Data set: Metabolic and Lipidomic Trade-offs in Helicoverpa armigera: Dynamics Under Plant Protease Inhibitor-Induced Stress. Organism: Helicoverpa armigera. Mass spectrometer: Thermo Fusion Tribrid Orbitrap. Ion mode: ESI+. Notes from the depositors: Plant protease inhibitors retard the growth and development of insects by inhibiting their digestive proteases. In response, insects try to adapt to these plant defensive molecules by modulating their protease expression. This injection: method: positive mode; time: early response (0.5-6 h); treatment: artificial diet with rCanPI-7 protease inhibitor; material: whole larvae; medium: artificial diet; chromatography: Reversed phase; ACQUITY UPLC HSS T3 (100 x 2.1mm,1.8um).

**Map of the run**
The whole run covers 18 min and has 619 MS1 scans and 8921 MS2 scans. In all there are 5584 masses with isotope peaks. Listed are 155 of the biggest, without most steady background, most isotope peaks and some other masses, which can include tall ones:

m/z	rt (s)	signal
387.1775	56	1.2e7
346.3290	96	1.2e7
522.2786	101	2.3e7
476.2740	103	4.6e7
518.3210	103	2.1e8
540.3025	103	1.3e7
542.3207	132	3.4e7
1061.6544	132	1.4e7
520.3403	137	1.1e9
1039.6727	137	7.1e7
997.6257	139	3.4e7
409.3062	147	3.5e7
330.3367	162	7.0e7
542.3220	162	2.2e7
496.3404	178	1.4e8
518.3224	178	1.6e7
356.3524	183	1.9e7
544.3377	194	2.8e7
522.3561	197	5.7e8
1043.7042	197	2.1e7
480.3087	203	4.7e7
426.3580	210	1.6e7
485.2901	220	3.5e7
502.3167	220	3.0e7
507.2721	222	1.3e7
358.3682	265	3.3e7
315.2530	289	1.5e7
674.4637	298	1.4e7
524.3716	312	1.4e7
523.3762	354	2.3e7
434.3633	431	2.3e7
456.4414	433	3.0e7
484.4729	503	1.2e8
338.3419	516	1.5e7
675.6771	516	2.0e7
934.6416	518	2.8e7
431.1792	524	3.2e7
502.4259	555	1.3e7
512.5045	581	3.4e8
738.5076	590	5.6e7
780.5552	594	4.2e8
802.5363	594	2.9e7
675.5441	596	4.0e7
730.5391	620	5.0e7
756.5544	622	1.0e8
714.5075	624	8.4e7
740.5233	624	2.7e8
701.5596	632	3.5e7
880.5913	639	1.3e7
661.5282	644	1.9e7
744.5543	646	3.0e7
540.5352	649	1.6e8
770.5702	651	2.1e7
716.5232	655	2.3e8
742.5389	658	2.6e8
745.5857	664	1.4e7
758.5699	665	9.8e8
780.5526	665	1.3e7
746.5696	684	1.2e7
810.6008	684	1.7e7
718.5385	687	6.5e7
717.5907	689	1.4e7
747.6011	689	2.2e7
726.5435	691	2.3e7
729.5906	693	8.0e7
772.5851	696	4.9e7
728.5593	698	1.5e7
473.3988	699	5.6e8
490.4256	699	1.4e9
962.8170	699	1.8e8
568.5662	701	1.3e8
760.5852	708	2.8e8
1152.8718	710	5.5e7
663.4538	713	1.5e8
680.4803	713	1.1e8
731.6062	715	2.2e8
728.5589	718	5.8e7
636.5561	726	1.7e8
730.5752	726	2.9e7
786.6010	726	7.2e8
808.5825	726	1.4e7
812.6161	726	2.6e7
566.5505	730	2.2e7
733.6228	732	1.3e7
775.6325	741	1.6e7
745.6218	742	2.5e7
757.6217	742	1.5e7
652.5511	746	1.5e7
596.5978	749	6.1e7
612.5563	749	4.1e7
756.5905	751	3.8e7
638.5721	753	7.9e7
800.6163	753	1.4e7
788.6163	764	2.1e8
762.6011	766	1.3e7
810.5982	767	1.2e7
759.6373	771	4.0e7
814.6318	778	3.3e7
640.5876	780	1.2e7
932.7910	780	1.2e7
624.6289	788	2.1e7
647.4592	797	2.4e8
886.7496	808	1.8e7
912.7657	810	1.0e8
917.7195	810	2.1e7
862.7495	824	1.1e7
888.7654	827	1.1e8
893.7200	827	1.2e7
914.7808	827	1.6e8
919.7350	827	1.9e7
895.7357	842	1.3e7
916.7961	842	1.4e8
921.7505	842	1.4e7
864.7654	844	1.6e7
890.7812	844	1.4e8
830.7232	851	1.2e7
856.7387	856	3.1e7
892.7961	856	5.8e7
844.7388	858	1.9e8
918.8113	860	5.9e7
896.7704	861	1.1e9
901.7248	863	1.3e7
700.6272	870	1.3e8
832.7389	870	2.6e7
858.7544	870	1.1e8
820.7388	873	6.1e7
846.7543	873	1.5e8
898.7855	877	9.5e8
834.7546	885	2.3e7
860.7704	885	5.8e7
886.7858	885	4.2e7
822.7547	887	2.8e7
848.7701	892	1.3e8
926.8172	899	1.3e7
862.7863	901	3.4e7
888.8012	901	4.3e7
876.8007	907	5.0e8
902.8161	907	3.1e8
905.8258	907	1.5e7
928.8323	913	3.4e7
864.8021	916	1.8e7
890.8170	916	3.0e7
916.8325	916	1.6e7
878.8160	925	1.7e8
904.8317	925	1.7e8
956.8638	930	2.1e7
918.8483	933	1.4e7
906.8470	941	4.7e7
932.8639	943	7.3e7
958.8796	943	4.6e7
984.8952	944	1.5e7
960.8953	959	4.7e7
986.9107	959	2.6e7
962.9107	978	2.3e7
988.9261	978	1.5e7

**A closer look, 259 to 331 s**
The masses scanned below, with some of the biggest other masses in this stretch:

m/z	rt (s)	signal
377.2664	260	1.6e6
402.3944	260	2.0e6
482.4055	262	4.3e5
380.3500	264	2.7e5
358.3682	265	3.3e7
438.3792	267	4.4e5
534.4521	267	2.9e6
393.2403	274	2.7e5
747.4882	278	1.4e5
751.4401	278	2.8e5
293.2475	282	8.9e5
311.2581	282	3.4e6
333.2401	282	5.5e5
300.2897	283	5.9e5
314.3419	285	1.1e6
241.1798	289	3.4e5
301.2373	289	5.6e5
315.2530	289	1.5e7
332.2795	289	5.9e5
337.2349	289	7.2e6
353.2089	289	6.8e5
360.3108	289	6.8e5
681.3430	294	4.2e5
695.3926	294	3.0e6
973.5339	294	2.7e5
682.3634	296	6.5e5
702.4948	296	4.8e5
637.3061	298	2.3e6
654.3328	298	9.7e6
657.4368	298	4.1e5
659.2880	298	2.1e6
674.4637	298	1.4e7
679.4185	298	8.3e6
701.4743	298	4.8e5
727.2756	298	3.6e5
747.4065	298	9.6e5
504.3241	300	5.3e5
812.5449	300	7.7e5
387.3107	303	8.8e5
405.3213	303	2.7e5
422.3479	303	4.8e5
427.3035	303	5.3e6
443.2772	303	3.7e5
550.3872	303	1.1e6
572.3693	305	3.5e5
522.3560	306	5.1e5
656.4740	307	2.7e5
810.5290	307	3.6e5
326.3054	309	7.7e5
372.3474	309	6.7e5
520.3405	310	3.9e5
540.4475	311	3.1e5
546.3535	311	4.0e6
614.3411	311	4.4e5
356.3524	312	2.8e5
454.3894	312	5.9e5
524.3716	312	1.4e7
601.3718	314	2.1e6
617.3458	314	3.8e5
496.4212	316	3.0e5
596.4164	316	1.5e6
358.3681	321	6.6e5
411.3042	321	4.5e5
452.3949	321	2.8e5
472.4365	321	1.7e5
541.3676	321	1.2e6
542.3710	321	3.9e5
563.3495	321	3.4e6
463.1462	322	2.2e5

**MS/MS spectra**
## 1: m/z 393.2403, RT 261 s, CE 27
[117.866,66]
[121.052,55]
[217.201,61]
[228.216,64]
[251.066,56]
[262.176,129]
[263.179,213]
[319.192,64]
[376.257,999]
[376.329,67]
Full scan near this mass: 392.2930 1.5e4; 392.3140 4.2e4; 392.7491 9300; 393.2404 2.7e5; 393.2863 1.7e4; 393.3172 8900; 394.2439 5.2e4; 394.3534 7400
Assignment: Ion formula C21H38KO4+; adduct and structure open. Another ion of the same compound would help confirm this. Much of the strong signal is not assigned to this ion.

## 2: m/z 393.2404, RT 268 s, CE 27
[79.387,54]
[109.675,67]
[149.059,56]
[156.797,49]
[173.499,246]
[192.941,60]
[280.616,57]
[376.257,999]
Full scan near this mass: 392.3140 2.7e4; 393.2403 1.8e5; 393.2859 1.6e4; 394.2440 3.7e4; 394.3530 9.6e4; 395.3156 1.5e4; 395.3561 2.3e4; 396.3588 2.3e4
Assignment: Ion formula C21H38KO4+; adduct and structure open. Another ion of the same compound would help confirm this. Much of the strong signal is not assigned to this ion.

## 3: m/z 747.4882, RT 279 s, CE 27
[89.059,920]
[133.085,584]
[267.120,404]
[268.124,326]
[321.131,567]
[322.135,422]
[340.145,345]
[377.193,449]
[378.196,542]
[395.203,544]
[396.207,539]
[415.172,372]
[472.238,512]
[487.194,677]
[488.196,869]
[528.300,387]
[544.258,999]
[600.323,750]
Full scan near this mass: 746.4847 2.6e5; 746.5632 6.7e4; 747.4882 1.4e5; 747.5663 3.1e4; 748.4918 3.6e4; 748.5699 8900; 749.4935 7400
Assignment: Low-mass fragments fit 133.085 C6H13O3+, 89.059 C4H9O2+. Possible markers: 133.085 (polyethylene glycol unit), 89.059 (polyethylene glycol unit). No confident formula. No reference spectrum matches.

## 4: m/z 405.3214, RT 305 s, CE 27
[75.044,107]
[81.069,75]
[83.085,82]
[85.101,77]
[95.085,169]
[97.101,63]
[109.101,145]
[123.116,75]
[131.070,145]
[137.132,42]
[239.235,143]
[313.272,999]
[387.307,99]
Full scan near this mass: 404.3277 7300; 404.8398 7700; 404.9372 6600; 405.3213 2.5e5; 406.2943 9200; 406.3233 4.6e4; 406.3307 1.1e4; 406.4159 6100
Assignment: [M+H]+ of C22H44O6; a weak lead is [3-(2,3-dihydroxypropoxy)-2-hydroxypropyl] hexadecanoate, CCCCCCCCCCCCCCCC(=O)OCC(O)COCC(O)CO or something close to it.
Candidates for C22H44O6 [M+H]+, with the chance of each:
[3-(2,3-dihydroxypropoxy)-2-hydroxypropyl] hexadecanoate, CCCCCCCCCCCCCCCC(=O)OCC(O)COCC(O)CO (0.29)
CCCCCCCCCCCCCCCC(=O)OC(CO)COCC(O)CO (in silico) (0.03)
other (0.68)
Fragment ions:
387.307 = C22H43O5+ (loss of H2O)
313.272 = C19H37O3+ (loss of C3H8O3)
239.235 = C16H31O+
137.132 = C10H17+
131.070 = C6H11O3+
123.116 = C9H15+
109.101 = C8H13+
97.101 = C7H13+
95.085 = C7H11+
85.101 = C6H13+
83.085 = C6H11+
81.069 = C6H9+
75.044 = C3H7O2+

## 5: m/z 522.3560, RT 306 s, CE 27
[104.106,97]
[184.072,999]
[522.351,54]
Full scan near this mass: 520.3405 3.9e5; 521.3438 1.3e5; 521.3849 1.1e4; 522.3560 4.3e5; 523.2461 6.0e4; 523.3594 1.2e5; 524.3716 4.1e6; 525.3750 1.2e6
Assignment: Ion formula C26H53NO7P+; adduct and structure open. Class: Glycerophospholipids.
Fragment ions:
522.351 = precursor
184.072 = C5H15NO4P+
104.106 = C5H14NO+

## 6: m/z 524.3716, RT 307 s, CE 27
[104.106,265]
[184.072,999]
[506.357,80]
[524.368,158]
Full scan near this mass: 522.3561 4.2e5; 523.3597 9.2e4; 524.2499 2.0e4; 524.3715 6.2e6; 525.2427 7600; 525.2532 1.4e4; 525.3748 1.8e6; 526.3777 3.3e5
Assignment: Fragments are those of a lysophosphatidylcholine. Mass fits LPC 18:0, C26H54NO7P, as [M+H]+.
Fragment ions:
524.368 = precursor
506.357 = C26H53NO6P+ (loss of H2O)
184.072 = C5H15NO4P+
104.106 = C5H14NO+

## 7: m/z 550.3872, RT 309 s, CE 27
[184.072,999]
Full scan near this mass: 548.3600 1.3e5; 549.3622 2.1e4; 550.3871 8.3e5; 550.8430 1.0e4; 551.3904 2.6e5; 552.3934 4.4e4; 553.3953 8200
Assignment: Ion formula C28H57NO7P+; adduct and structure open.
Fragment ions:
184.072 = C5H15NO4P+

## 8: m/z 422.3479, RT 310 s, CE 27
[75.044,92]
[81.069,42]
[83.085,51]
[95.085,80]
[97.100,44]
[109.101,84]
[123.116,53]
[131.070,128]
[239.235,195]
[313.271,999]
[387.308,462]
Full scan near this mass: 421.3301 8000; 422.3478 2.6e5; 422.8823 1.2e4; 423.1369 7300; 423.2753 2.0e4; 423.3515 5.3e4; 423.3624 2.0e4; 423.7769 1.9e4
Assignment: Appears at about the same time as scan 4, and the two masses fit one molecule, C22H44O6, as [M+H]+ there and [M+NH4]+ here. So this ion is probably C22H48NO6+.
Candidates for C22H44O6 [M+NH4]+, with the chance of each:
[3-(2,3-dihydroxypropoxy)-2-hydroxypropyl] hexadecanoate, CCCCCCCCCCCCCCCC(=O)OCC(O)COCC(O)CO (0.44)
CC(C)CCCCCCCCCCCCC(=O)OCC(O)COCC(O)CO (0.05)
[2-(2,3-dihydroxypropoxy)-3-hydroxypropyl] hexadecanoate, CCCCCCCCCCCCCCCC(=O)OCC(CO)OCC(O)CO (0.04)
CCCCCCCCCCCCCCCC(=O)OC(CO)COCC(O)CO (in silico) (0.03)
other (0.44)
Fragment ions:
387.308 = C22H43O5+ (loss of H2O + NH3)
313.271 = C19H37O3+
131.070 = C6H11O3+
123.116 = C9H15+
109.101 = C8H13+
97.100 = C7H13+
95.085 = C7H11+
83.085 = C6H11+
81.069 = C6H9+
75.044 = C3H7O2+

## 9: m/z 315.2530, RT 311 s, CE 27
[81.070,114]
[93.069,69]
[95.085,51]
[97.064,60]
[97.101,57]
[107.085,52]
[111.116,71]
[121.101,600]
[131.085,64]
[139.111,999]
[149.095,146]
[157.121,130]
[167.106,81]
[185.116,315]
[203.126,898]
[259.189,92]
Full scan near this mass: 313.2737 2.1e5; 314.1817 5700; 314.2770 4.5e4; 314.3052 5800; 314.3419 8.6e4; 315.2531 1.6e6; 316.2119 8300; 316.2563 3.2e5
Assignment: [M+H]+ of Dibutyl sebacate (C18H34O4); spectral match. C(CCC)OC(=O)CCCCCCCCC(=O)OCCCC. (Fatty Acyls).
Fragment ions:
259.189 = C14H27O4+ (loss of C4H8)
203.126 = C10H19O4+
185.116 = C10H17O3+
167.106 = C10H15O2+
157.121 = C9H17O2+
149.095 = C10H13O+
139.111 = C9H15O+
131.085 = C10H11+
121.101 = C9H13+
111.116 = C8H15+
107.085 = C8H11+
97.101 = C7H13+
97.064 = C6H9O+
95.085 = C7H11+
93.069 = C7H9+
81.070 = C6H9+

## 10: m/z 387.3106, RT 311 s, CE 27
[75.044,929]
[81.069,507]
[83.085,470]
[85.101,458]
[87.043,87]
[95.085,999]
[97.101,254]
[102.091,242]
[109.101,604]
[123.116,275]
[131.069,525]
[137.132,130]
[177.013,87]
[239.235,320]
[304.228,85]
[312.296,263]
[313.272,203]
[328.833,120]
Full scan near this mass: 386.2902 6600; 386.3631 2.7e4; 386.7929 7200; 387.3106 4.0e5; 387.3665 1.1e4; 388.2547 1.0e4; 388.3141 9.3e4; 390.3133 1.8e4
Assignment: Elutes with scan 4, and together they fit one molecule, C22H44O6, as [M+H]+ there and [M+H-H2O]+ here. The ion is then C22H43O5+.
Fragment ions:
313.272 = C19H37O3+ (loss of C3H6O2)
239.235 = C16H31O+
137.132 = C10H17+
131.069 = C6H11O3+
123.116 = C9H15+
109.101 = C8H13+
97.101 = C7H13+
95.085 = C7H11+
87.043 = C4H7O2+
85.101 = C6H13+
83.085 = C6H11+
81.069 = C6H9+
75.044 = C3H7O2+

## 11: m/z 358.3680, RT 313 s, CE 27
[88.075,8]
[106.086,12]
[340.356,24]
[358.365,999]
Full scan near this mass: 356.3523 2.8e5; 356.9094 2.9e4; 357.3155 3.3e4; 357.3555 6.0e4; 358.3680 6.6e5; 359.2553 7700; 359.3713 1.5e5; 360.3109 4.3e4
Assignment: Ion formula C22H48NO2+; adduct and structure open.
Fragment ions:
358.365 = precursor
340.356 = C22H46NO+ (loss of H2O)

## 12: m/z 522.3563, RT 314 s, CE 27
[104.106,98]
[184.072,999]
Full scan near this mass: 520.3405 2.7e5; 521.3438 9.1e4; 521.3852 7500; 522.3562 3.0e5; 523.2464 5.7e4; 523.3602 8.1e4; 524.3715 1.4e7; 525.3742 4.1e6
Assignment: [M+H]+ of LPC 18:1, C26H52NO7P (rule-based lipid annotation).
Fragment ions:
184.072 = C5H15NO4P+
104.106 = C5H14NO+

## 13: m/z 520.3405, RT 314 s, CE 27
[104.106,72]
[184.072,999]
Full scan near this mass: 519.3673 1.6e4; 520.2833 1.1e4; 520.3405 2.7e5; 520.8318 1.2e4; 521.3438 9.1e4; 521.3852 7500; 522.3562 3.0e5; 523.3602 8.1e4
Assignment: Level 3: LPC 18:2 | C26H50NO7P | [M+H]+. Double-bond position and branching are not determined.
Fragment ions:
184.072 = C5H15NO4P+
104.106 = C5H14NO+

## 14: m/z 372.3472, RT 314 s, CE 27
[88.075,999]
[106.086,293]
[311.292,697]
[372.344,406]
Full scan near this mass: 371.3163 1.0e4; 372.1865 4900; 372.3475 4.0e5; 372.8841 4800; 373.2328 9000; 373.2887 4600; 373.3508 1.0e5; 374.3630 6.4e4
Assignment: Likely formula C22H45NO3 ([M+H]+, ion C22H46NO3+).
Candidates for C22H45NO3 [M+H]+, with the chance of each:
N,N-bis(2-hydroxyethyl)octadecanamide, CCCCCCCCCCCCCCCCCC(=O)N(CCO)CCO (0.28)
2-(2-hydroxyethylamino)ethyl octadecanoate, CCCCCCCCCCCCCCCCCC(=O)OCCNCCO (0.24)
other (0.48)
Fragment ions:
372.344 = precursor
311.292 = C20H39O2+ (loss of C2H7NO)
106.086 = C4H12NO2+
88.075 = C4H10NO+

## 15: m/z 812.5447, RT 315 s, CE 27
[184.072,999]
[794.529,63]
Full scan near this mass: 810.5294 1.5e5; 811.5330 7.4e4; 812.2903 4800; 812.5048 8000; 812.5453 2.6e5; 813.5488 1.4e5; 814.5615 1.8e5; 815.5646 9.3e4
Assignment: Ion formula C44H79NO10P+; adduct and structure open.
Fragment ions:
794.529 = C44H77NO9P+ (loss of H2O)
184.072 = C5H15NO4P+

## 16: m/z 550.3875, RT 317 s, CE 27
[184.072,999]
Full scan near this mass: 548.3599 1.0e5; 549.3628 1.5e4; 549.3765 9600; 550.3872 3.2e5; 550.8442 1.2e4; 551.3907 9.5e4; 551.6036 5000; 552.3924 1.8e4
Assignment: Lipid LPC 20:1 (C28H56NO7P, [M+H]+); chains and positions are not fixed.
Fragment ions:
184.072 = C5H15NO4P+

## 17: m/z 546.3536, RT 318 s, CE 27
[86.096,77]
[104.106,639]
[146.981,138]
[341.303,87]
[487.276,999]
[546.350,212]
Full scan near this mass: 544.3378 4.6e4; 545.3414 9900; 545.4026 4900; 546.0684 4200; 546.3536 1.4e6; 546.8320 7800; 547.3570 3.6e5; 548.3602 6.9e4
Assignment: Comes out with scan 6, and together they fit one molecule, C26H54NO7P, as [M+H]+ there and [M+Na]+ here. The ion is then C26H54NNaO7P+.
Fragment ions:
546.350 = precursor
487.276 = C23H45NaO7P+ (loss of C3H9N)
341.303 = C21H41O3+
146.981 = C2H5NaO4P+
104.106 = C5H14NO+
86.096 = C5H12N+

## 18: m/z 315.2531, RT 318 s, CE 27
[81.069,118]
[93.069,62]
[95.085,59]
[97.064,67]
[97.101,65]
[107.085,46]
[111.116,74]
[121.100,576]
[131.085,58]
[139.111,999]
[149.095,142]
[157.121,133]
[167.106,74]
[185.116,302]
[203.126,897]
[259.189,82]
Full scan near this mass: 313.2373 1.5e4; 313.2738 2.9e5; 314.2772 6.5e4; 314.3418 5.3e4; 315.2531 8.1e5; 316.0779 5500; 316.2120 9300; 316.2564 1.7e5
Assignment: [M+H]+ of Dibutyl sebacate (C18H34O4); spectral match. CCCCOC(=O)CCCCCCCCC(=O)OCCCC. Compound class: Fatty Acyls.
Fragment ions:
259.189 = C14H27O4+ (loss of C4H8)
203.126 = C10H19O4+
185.116 = C10H17O3+
167.106 = C10H15O2+
157.121 = C9H17O2+
149.095 = C10H13O+
139.111 = C9H15O+
131.085 = C10H11+
121.100 = C9H13+
111.116 = C8H15+
107.085 = C8H11+
97.101 = C7H13+
97.064 = C6H9O+
95.085 = C7H11+
93.069 = C7H9+
81.069 = C6H9+

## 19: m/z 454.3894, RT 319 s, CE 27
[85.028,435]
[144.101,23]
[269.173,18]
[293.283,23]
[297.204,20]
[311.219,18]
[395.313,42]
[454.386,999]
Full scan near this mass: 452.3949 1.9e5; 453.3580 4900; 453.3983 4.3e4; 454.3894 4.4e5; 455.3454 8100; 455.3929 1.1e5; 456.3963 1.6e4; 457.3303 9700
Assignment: [M+H]+ of CAR 20:1, C27H51NO4 (rule-based lipid annotation).
Fragment ions:
454.386 = precursor
395.313 = C24H43O4+ (loss of C3H9N)
311.219 = C18H31O4+
297.204 = C17H29O4+
293.283 = C20H37O+
269.173 = C15H25O4+
144.101 = C7H14NO2+
85.028 = C4H5O2+

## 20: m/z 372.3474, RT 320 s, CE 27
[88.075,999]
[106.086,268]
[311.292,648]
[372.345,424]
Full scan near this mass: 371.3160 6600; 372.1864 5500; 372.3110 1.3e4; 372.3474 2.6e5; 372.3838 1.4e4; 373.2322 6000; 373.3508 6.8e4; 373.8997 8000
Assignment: Likely formula C22H45NO3 ([M+H]+, ion C22H46NO3+). Class: Fatty Acyls.
Candidates for C22H45NO3 [M+H]+, with the chance of each:
N,N-bis(2-hydroxyethyl)octadecanamide, CCCCCCCCCCCCCCCCCC(=O)N(CCO)CCO (0.28)
2-(2-hydroxyethylamino)ethyl octadecanoate, CCCCCCCCCCCCCCCCCC(=O)OCCNCCO (0.24)
other (0.48)
Fragment ions:
372.345 = precursor
311.292 = C20H39O2+ (loss of C2H7NO)
106.086 = C4H12NO2+
88.075 = C4H10NO+

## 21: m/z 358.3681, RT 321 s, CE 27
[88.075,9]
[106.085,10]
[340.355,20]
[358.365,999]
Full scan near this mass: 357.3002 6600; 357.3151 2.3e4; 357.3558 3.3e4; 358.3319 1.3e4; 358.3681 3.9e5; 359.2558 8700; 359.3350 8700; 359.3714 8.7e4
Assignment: Ion formula C22H48NO2+; adduct and structure open.
Fragment ions:
358.365 = precursor
340.355 = C22H46NO+ (loss of H2O)

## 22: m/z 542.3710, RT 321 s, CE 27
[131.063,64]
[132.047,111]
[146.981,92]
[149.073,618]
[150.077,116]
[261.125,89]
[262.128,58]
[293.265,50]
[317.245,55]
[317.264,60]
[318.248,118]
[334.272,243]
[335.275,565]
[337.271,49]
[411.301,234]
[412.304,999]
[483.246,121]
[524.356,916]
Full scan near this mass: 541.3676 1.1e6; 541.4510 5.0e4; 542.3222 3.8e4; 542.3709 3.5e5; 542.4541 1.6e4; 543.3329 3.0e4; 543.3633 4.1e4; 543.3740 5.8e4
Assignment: Likely formula C29H52N2O5S ([M+H]+, ion C29H53N2O5S+). Class: Fatty Acyls. What was isolated is the M+1 isotope of that ion.

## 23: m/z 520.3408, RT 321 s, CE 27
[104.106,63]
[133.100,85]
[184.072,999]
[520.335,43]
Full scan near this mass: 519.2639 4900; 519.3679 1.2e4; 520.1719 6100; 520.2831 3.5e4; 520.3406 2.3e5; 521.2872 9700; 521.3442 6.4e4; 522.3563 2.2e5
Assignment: LPC 18:2, C26H50NO7P, [M+H]+; lysophosphatidylcholine by its class-specific fragments.
Fragment ions:
520.335 = precursor
184.072 = C5H15NO4P+
133.100 = C10H13+
104.106 = C5H14NO+

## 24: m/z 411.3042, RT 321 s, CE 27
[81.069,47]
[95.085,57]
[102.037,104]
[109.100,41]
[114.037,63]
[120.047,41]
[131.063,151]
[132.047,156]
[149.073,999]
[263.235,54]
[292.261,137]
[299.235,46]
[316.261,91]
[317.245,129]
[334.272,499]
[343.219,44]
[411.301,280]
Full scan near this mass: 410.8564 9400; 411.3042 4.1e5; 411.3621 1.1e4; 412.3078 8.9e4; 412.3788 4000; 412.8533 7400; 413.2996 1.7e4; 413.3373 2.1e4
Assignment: Likely formula C23H42N2O2S ([M+H]+, ion C23H43N2O2S+).
Candidates for C23H42N2O2S [M+H]+, with the chance of each:
CCCCCC=CCC=CCCCCCCCC(=O)NCCC(=O)NCCS (in silico) (0.22)
other (0.78)
Fragment ions:
411.301 = precursor
334.272 = C21H36NO2+ (loss of C2H7NS)
317.245 = C21H33O2+
316.261 = C21H34NO+
299.235 = C21H31O+
292.261 = C19H34NO+
263.235 = C18H31O+
149.073 = C5H13N2OS+
132.047 = C5H10NOS+
131.063 = C5H11N2S+
120.047 = C4H10NOS+
114.037 = C5H8NS+
109.100 = C8H13+
102.037 = C4H8NS+
95.085 = C7H11+
81.069 = C6H9+

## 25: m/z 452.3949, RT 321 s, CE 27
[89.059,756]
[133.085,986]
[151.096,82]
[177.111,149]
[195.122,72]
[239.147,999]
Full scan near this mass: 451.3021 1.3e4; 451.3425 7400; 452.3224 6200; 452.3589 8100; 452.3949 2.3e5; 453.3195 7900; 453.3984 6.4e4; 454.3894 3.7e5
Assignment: [M+NH4]+ of C24H50O6; probably CCCCCCCCCCCCCCOCCOCCOCCOCCOCCO or a near isomer. Class: Organooxygen compounds.
Fragment ions:
239.147 = C10H23O6+
195.122 = C8H19O5+
151.096 = C6H15O4+

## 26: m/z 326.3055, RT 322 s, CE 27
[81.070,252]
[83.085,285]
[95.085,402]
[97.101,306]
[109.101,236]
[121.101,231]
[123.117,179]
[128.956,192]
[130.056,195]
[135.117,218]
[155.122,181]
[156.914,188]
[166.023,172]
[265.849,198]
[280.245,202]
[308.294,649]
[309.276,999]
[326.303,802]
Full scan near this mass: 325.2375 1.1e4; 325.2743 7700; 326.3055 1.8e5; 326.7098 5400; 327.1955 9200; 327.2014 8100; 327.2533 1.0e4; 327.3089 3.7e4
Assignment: Lipid NAE 18:1 (C20H39NO2, [M+H]+); chains and positions are not fixed.
Fragment ions:
326.303 = precursor
309.276 = C20H37O2+ (loss of NH3)
308.294 = C20H38NO+ (loss of H2O)
135.117 = C10H15+
123.117 = C9H15+
121.101 = C9H13+
109.101 = C8H13+
97.101 = C7H13+
95.085 = C7H11+
83.085 = C6H11+
81.070 = C6H9+

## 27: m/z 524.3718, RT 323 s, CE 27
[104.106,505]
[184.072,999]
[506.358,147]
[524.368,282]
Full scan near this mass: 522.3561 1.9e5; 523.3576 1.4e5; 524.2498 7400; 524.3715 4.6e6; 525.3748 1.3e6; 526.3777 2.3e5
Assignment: LPC 18:0, C26H54NO7P, [M+H]+; lysophosphatidylcholine by its class-specific fragments.
Fragment ions:
524.368 = precursor
506.358 = C26H53NO6P+ (loss of H2O)
184.072 = C5H15NO4P+
104.106 = C5H14NO+

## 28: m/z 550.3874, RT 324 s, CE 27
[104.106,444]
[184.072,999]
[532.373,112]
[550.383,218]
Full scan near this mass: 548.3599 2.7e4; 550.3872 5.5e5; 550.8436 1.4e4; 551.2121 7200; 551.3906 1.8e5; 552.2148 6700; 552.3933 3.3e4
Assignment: Level 3: LPC 20:1 | C28H56NO7P | [M+H]+.
Fragment ions:
550.383 = precursor
532.373 = C28H55NO6P+ (loss of H2O)
184.072 = C5H15NO4P+
104.106 = C5H14NO+

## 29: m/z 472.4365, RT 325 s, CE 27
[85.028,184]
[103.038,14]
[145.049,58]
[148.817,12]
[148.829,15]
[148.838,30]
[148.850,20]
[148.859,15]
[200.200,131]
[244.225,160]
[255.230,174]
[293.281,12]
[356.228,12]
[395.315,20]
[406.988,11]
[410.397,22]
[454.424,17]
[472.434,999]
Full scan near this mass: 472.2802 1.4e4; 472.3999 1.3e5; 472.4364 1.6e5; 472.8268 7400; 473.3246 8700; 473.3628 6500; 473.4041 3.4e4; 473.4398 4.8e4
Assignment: Ion C28H58NO4+; neutral C28H57NO4, RDBE 1; structure open.
Fragment ions:
472.434 = precursor
454.424 = C28H56NO3+ (loss of H2O)
410.397 = C26H52NO2+ (loss of C2H6O2)
255.230 = C16H31O2+
244.225 = C14H30NO2+
200.200 = C12H26NO+
145.049 = C6H9O4+
103.038 = C4H7O3+
85.028 = C4H5O2+

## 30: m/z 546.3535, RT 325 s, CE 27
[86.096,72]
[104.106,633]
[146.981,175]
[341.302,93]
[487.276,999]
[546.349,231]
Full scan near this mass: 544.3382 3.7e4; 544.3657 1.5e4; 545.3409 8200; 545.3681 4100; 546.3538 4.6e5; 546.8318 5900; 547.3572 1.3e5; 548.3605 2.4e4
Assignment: This mass peaks at the same time as that of scan 6, and together they fit one molecule, C26H54NO7P, as [M+H]+ there and [M+Na]+ here. The ion is then C26H54NNaO7P+.
Fragment ions:
546.349 = precursor
487.276 = C23H45NaO7P+ (loss of C3H9N)
341.302 = C21H41O3+
146.981 = C2H5NaO4P+
104.106 = C5H14NO+
86.096 = C5H12N+

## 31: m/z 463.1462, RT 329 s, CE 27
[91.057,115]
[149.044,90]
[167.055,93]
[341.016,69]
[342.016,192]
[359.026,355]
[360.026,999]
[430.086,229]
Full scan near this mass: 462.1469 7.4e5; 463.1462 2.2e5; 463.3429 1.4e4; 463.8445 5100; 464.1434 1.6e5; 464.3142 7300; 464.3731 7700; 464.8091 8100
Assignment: Reads as siloxane background ion.

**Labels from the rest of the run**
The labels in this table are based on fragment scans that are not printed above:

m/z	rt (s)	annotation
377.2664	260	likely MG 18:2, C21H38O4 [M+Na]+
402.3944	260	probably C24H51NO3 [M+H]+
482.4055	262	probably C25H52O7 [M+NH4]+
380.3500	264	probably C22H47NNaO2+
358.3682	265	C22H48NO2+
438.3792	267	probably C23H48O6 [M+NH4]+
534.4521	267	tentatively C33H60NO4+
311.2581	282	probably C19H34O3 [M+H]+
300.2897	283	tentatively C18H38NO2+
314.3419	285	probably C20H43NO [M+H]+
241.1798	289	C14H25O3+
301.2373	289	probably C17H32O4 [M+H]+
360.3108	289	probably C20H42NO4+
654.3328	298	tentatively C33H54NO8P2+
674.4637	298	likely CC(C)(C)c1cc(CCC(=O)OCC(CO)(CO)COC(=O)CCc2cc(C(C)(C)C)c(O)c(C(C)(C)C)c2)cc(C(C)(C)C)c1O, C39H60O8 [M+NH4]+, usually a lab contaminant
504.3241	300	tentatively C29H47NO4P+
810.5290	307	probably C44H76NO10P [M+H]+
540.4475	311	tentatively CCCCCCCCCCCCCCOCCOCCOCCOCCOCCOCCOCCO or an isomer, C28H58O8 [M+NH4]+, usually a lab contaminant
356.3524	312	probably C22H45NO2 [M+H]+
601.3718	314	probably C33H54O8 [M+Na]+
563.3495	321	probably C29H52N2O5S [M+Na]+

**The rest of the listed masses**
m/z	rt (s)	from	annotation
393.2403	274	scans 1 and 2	probably C21H38KO4+ (the spectrum may be mixed)
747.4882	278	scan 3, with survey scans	probably an isotope peak of 746.4847
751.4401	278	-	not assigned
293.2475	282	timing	probably [M+H-H2O]+ of the molecule that gives 311.2581 (C19H34O3)
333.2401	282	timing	probably [M+Na]+ of the molecule that gives 311.2581 (C19H34O3)
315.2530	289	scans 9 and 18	putatively Dibutyl sebacate, C18H34O4 [M+H]+, usually a lab contaminant
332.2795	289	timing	probably [M+NH4]+ of the molecule that gives 315.2530 (putatively Dibutyl sebacate), usually a lab contaminant
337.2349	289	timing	probably [M+Na]+ of the molecule that gives 315.2530 (putatively Dibutyl sebacate), usually a lab contaminant
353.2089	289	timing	probably [M+K]+ of the molecule that gives 315.2530 (putatively Dibutyl sebacate), usually a lab contaminant
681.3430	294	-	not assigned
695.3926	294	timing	probably [M+K]+ of the molecule that gives 674.4637 (C39H60O8), usually a lab contaminant
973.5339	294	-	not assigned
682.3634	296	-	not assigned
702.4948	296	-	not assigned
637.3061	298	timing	probably [M+H]+ of the molecule that gives 654.3328 (tentatively C33H50O8P2)
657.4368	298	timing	probably [M+H]+ of the molecule that gives 674.4637 (C39H60O8), usually a lab contaminant
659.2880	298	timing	probably [M+Na]+ of the molecule that gives 654.3328 (tentatively C33H50O8P2)
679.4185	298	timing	probably [M+Na]+ of the molecule that gives 674.4637 (C39H60O8), usually a lab contaminant
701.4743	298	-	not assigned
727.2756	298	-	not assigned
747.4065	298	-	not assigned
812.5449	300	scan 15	C44H79NO10P+
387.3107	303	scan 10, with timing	probably [M+H-H2O]+ of the molecule that gives 405.3213 (C22H44O6), usually a lab contaminant
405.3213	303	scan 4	tentatively [3-(2,3-dihydroxypropoxy)-2-hydroxypropyl] hexadecanoate or an isomer, C22H44O6 [M+H]+, usually a lab contaminant
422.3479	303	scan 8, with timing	probably [M+NH4]+ of the molecule that gives 405.3213 (C22H44O6), usually a lab contaminant
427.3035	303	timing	probably [M+Na]+ of the molecule that gives 405.3213 (C22H44O6), usually a lab contaminant
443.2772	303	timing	probably [M+K]+ of the molecule that gives 405.3213 (C22H44O6), usually a lab contaminant
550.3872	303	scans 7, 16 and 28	LPC 20:1, C28H56NO7P [M+H]+
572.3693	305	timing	probably [M+Na]+ of the molecule that gives 550.3872 (LPC 20:1)
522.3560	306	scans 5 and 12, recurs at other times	LPC 18:1, C26H52NO7P [M+H]+ (perhaps background, or a peak's tail)
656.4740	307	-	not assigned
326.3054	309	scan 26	NAE 18:1, C20H39NO2 [M+H]+
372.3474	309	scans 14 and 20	probably C22H45NO3 [M+H]+
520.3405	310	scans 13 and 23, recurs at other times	LPC 18:2, C26H50NO7P [M+H]+ (perhaps background, or a peak's tail)
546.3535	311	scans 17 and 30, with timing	probably [M+Na]+ of the molecule that gives 524.3716 (LPC 18:0)
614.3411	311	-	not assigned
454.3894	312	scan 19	CAR 20:1, C27H51NO4 [M+H]+
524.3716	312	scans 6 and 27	LPC 18:0, C26H54NO7P [M+H]+
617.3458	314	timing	probably [M+K]+ of the molecule that gives 601.3718 (C33H54O8)
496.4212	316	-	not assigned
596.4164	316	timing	probably [M+NH4]+ of the molecule that gives 601.3718 (C33H54O8)
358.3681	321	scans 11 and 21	C22H48NO2+
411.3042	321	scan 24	probably C23H42N2O2S [M+H]+
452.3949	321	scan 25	likely CCCCCCCCCCCCCCOCCOCCOCCOCCOCCO or an isomer, C24H50O6 [M+NH4]+, usually a lab contaminant
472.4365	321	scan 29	C28H58NO4+
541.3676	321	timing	probably [M+H]+ of the molecule that gives 563.3495 (C29H52N2O5S)
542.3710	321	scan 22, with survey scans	probably an isotope peak of 541.3676
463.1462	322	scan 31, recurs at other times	probably a siloxane background ion (perhaps background, or a peak's tail)

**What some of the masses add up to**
- At 282 s, 3 masses probably come from one molecule, C19H34O3: 311.2581 [M+H]+, 333.2401 [M+Na]+ and 293.2475 [M+H-H2O]+.
- At 289 s, 4 masses probably come from one molecule, putatively Dibutyl sebacate (C18H34O4), usually a lab contaminant: 315.2530 [M+H]+, 337.2349 [M+Na]+, 332.2795 [M+NH4]+ and 353.2089 [M+K]+.
- At 298 s, 4 masses probably come from one molecule, likely CC(C)(C)c1cc(CCC(=O)OCC(CO)(CO)COC(=O)CCc2cc(C(C)(C)C)c(O)c(C(C)(C)C)c2)cc(C(C)(C)C)c1O (C39H60O8), usually a lab contaminant: 674.4637 [M+NH4]+, 657.4368 [M+H]+, 679.4185 [M+Na]+ and 695.3926 [M+K]+.
- At 298 s, 3 masses probably come from one molecule, C33H50O8P2: 654.3328 [M+NH4]+, 637.3061 [M+H]+ and 659.2880 [M+Na]+.
- At 303 s, 2 masses probably come from one molecule, LPC 20:1 (C28H56NO7P): 550.3872 [M+H]+ and 572.3693 [M+Na]+.
- At 303 s, 5 masses probably come from one molecule, tentatively [3-(2,3-dihydroxypropoxy)-2-hydroxypropyl] hexadecanoate or an isomer (C22H44O6), usually a lab contaminant: 405.3213 [M+H]+, 427.3035 [M+Na]+, 422.3479 [M+NH4]+, 443.2772 [M+K]+ and 387.3107 [M+H-H2O]+.
- At 312 s, 2 masses probably come from one molecule, LPC 18:0 (C26H54NO7P): 524.3716 [M+H]+ and 546.3535 [M+Na]+.
- At 314 s, 3 masses probably come from one molecule, C33H54O8: 601.3718 [M+Na]+, 596.4164 [M+NH4]+ and 617.3458 [M+K]+.
- At 321 s, 2 masses probably come from one molecule, C29H52N2O5S: 563.3495 [M+Na]+ and 541.3676 [M+H]+.